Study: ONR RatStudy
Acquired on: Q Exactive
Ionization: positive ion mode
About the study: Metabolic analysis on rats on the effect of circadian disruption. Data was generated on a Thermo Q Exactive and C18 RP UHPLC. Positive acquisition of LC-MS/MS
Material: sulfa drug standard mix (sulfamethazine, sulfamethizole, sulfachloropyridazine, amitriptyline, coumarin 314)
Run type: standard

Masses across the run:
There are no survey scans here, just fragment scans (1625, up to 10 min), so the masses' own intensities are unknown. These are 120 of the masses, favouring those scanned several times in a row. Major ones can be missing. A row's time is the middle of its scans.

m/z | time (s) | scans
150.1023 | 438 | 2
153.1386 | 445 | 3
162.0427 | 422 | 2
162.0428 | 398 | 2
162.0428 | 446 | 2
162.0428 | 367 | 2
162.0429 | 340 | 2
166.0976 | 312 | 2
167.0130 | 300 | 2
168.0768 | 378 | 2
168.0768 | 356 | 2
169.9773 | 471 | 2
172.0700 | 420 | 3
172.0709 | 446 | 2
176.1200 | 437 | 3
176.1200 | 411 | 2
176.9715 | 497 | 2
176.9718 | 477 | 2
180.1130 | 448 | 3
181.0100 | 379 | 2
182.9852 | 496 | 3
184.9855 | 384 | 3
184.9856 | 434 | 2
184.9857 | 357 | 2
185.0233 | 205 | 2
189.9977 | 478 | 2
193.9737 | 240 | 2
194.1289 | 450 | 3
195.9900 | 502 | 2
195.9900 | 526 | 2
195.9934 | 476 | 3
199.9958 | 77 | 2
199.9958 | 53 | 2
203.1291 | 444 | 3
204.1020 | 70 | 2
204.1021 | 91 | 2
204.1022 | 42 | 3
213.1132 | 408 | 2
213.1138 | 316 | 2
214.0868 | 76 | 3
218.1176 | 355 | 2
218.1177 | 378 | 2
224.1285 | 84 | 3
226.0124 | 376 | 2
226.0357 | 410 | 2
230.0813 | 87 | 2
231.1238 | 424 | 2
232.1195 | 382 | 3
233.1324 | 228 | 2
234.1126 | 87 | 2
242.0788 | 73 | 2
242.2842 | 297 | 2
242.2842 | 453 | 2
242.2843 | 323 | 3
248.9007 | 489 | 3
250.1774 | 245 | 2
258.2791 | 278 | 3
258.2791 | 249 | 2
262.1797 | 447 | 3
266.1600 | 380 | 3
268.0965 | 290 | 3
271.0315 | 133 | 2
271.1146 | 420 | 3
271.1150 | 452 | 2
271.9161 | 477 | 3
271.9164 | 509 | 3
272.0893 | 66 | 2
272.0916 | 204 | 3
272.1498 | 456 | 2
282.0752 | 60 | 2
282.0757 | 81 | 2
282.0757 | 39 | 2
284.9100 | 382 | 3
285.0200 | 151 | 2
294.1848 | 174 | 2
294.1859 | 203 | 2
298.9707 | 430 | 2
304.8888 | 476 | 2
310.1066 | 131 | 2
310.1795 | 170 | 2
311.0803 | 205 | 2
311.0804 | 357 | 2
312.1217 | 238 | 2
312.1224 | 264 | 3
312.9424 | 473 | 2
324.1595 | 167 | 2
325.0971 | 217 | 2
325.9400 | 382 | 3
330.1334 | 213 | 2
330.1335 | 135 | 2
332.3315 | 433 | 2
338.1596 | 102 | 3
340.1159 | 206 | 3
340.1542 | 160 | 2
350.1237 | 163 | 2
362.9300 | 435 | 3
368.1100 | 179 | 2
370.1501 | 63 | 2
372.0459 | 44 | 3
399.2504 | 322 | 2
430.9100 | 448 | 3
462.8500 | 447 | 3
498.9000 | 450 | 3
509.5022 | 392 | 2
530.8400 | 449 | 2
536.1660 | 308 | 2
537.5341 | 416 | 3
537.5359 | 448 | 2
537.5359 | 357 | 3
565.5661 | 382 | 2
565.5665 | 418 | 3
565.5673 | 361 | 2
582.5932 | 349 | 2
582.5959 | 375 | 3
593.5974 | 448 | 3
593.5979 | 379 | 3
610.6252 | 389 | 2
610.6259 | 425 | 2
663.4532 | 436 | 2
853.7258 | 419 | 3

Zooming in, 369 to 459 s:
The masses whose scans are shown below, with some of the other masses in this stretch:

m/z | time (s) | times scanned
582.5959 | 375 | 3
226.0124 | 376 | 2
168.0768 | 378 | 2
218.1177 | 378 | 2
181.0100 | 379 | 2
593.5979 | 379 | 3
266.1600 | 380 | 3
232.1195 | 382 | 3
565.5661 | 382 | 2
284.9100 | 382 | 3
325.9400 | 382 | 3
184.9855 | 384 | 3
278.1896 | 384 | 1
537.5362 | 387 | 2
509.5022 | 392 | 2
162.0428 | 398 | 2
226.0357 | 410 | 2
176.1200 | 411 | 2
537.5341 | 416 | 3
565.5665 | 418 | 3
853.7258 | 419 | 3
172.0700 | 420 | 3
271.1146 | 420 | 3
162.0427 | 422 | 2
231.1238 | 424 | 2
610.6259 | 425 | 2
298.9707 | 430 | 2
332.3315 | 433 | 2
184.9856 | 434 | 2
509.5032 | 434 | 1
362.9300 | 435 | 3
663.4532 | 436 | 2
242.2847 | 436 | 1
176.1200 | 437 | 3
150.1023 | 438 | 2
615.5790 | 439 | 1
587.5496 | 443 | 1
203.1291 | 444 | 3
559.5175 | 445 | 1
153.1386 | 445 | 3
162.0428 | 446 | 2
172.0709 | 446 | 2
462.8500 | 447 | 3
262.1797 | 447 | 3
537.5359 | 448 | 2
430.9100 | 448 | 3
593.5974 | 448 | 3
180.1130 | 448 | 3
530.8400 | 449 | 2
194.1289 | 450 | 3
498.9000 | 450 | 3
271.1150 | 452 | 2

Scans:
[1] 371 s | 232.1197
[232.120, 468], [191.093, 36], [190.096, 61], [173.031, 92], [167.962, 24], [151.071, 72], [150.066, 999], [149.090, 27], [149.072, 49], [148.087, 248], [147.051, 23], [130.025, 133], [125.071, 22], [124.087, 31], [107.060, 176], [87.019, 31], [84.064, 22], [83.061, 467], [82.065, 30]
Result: C11H14N5O+; most likely C11H13N5O as [M+H]+. No structure assigned. Estimated probability 0.84.

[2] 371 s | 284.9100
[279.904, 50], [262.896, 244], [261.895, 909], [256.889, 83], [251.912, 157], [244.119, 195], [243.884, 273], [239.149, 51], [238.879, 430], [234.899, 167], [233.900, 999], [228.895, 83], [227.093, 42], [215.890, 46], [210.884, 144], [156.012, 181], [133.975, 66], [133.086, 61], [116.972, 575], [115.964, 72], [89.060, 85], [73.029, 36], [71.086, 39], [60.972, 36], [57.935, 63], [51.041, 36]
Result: Reads as inorganic or metal-containing ion. Estimated probability 0.80.

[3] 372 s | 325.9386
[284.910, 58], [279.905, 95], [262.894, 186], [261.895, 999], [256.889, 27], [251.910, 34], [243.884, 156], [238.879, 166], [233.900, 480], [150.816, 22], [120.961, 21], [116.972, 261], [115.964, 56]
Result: Reads as inorganic or metal-containing ion. Estimated probability 0.80.

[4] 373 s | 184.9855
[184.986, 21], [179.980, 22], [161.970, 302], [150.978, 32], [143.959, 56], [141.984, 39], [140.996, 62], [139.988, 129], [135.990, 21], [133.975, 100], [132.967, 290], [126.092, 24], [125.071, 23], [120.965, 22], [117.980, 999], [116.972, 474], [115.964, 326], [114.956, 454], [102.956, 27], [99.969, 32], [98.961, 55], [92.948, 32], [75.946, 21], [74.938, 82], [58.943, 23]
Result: Reads as inorganic or metal-containing ion. Estimated probability 0.80.

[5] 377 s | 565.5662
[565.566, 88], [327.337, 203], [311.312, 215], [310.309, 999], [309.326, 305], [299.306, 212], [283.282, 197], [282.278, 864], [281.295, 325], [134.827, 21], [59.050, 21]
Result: Likely N-[2-(hexadecanoylamino)ethyl]octadecanamide, CCCCCCCCCCCCCCCCCC(=O)NCCNC(=O)CCCCCCCCCCCCCCC or a close isomer (C36H72N2O2, [M+H]+). Estimated probability 0.73. Class: Fatty Acyls.

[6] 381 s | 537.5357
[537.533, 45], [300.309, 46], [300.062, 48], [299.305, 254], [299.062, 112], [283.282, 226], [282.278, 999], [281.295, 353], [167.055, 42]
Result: Likely N-[2-(hexadecanoylamino)ethyl]hexadecanamide, CCCCCCCCCCCCCCCC(=O)NCCNC(=O)CCCCCCCCCCCCCCC or a close isomer (C34H68N2O2, [M+H]+). Estimated probability 0.72. Class: Fatty Acyls.

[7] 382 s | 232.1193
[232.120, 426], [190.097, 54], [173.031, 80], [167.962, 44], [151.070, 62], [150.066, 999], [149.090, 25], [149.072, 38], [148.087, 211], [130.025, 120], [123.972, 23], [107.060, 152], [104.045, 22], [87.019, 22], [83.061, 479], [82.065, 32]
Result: C11H14N5O+; most likely C11H13N5O as [M+H]+. No structure assigned. Estimated probability 0.84.

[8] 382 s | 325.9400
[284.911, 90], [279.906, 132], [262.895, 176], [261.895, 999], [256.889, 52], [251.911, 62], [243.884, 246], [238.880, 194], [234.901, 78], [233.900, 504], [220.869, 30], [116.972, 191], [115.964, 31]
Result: Reads as inorganic or metal-containing ion. Estimated probability 0.80.

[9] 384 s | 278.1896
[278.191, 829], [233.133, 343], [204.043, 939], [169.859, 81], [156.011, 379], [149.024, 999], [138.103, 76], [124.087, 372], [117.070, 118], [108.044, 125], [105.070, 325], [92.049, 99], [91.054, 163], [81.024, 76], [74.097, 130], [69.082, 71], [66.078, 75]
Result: Precursor loses C2H7N to 233.133. Composition C20H24N+; not identified further. Some main peaks are unassigned, so the spectrum may be mixed.

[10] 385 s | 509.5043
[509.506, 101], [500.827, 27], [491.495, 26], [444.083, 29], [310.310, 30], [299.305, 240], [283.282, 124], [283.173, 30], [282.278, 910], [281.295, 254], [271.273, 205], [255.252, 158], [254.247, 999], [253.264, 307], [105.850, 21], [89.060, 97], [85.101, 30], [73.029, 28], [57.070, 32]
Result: Likely N-[2-(tetradecanoylamino)ethyl]hexadecanamide, CCCCCCCCCCCCCCCC(=O)NCCNC(=O)CCCCCCCCCCCCC or a close isomer (C32H64N2O2, [M+H]+). Estimated probability 0.78.

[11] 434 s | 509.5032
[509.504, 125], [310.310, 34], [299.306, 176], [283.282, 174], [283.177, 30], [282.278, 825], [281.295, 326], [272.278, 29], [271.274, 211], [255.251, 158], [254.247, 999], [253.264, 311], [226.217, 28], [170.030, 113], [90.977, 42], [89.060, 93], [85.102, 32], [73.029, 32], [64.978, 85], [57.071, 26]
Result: Likely N-[2-(tetradecanoylamino)ethyl]hexadecanamide, CCCCCCCCCCCCCCCC(=O)NCCNC(=O)CCCCCCCCCCCCC or a close isomer (C32H64N2O2, [M+H]+). Estimated probability 0.78.

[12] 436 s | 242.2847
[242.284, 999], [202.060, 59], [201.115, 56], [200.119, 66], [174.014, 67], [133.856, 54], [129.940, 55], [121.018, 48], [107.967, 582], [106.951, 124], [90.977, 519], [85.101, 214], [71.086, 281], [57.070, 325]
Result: Composition C16H36N+; not identified further.

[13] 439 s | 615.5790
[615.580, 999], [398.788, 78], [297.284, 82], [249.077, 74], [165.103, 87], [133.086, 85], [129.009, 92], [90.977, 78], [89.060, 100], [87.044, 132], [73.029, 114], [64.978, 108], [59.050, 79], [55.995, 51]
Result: Composition C38H76N2NaO2+; not identified further. Another ion of the same compound would help confirm this.

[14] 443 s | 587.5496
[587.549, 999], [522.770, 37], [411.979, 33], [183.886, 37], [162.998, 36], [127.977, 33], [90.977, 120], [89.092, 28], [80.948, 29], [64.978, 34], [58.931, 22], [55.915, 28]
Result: Reads as inorganic or metal-containing ion. A better scan would help confirm this. Estimated probability 0.78.

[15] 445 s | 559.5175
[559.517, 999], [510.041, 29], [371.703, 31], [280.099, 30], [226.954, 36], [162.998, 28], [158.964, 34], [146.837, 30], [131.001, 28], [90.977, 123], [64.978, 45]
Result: Reads as inorganic or metal-containing ion. Estimated probability 0.80.

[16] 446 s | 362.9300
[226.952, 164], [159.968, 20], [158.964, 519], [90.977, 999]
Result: Reads as salt cluster ion. Estimated probability 0.97.

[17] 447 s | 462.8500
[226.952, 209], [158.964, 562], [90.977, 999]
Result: Probably not a sample metabolite as such: salt cluster ion, C4H8O10Cl2Na6K+. Estimated probability 0.87.

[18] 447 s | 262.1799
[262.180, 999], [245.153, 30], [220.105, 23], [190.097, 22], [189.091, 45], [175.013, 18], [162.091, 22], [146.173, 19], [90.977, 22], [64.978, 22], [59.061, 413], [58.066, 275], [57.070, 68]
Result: Low-mass fragments fit 59.061 C2H7N2+, 58.066 C3H8N+, 57.070 C4H9+.

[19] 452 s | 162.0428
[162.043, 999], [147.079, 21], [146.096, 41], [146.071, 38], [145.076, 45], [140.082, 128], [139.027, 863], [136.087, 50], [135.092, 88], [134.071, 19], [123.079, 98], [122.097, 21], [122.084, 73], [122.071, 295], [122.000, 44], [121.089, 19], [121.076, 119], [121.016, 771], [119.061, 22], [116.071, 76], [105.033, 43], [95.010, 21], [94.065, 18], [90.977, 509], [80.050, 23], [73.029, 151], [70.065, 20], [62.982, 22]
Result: Unknown.

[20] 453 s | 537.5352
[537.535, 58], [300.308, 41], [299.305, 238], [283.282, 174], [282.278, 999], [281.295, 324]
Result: [M+H]+ of C34H68N2O2; a weak lead is N-[2-(hexadecanoylamino)ethyl]hexadecanamide, CCCCCCCCCCCCCCCC(=O)NCCNC(=O)CCCCCCCCCCCCCCC or something close to it. Estimated probability 0.68. Class: Fatty Acyls.

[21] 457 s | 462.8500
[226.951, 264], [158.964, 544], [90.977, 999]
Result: Probably not a sample metabolite as such: salt cluster ion, C4H8O10Cl2Na6K+. Estimated probability 0.87.

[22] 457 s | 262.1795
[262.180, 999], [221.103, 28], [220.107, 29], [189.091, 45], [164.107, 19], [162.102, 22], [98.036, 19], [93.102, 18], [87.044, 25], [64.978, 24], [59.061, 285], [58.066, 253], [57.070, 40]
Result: Composition C16H24NO2+; not identified further. A better scan would help confirm this. Estimated probability 0.95.

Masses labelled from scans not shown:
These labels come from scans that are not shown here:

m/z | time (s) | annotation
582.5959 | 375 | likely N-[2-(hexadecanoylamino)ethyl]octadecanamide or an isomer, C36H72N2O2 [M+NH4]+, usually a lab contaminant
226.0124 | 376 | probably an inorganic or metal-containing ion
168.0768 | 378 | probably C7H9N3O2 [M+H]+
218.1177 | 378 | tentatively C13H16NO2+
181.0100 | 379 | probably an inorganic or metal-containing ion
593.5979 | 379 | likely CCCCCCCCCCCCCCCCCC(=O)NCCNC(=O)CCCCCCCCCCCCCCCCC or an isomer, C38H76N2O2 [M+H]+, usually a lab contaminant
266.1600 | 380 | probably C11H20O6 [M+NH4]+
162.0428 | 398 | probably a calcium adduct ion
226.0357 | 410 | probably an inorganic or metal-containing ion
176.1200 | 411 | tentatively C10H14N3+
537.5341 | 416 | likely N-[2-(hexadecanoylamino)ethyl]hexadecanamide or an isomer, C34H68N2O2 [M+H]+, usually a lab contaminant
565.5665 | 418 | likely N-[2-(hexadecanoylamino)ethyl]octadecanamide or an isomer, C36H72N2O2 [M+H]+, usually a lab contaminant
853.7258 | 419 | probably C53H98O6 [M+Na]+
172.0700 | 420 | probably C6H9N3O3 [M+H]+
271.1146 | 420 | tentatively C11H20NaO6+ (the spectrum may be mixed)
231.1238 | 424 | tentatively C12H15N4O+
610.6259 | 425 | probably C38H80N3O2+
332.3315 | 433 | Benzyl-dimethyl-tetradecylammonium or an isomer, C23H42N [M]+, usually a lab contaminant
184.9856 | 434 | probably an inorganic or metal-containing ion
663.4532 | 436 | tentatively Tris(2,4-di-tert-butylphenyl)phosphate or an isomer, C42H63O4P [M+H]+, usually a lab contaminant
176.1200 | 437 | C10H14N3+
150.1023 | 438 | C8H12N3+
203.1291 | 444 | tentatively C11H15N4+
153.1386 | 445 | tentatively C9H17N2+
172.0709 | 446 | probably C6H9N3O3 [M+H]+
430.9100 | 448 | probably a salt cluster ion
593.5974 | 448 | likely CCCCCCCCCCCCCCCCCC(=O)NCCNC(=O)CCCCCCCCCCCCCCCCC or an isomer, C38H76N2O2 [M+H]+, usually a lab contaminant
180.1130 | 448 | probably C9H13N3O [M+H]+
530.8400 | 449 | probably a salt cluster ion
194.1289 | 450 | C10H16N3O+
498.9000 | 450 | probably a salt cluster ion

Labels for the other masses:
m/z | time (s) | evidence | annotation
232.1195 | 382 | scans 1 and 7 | probably C11H13N5O [M+H]+
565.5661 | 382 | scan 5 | likely N-[2-(hexadecanoylamino)ethyl]octadecanamide or an isomer, C36H72N2O2 [M+H]+, usually a lab contaminant
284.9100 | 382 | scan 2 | probably an inorganic or metal-containing ion
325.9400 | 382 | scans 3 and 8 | probably an inorganic or metal-containing ion
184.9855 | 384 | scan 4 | probably an inorganic or metal-containing ion
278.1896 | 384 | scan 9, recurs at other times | probably C20H24N+ (the spectrum may be mixed) (perhaps background, or a peak's tail)
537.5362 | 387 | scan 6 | likely N-[2-(hexadecanoylamino)ethyl]hexadecanamide or an isomer, C34H68N2O2 [M+H]+, usually a lab contaminant
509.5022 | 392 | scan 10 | likely N-[2-(tetradecanoylamino)ethyl]hexadecanamide or an isomer, C32H64N2O2 [M+H]+, usually a lab contaminant
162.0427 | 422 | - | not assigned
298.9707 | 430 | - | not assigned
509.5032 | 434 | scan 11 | likely N-[2-(tetradecanoylamino)ethyl]hexadecanamide or an isomer, C32H64N2O2 [M+H]+, usually a lab contaminant
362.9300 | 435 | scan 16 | probably a salt cluster ion
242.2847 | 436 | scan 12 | probably C16H36N+
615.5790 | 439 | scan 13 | probably C38H76N2NaO2+
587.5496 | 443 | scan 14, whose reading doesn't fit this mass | not assigned
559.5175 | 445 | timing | probably [M+Na]+ of the molecule that gives 537.5359 (tentatively N-[2-(hexadecanoylamino)ethyl]hexadecanamide or an isomer), usually a lab contaminant
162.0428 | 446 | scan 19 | not assigned
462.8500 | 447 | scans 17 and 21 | probably a salt cluster ion
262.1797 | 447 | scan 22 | probably C16H24NO2+
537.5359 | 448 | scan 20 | tentatively N-[2-(hexadecanoylamino)ethyl]hexadecanamide or an isomer, C34H68N2O2 [M+H]+, usually a lab contaminant
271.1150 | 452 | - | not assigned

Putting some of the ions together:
- At 448 s, 2 masses probably come from one molecule, tentatively N-[2-(hexadecanoylamino)ethyl]hexadecanamide or an isomer (C34H68N2O2), usually a lab contaminant: 537.5359 [M+H]+ and 559.5175 [M+Na]+.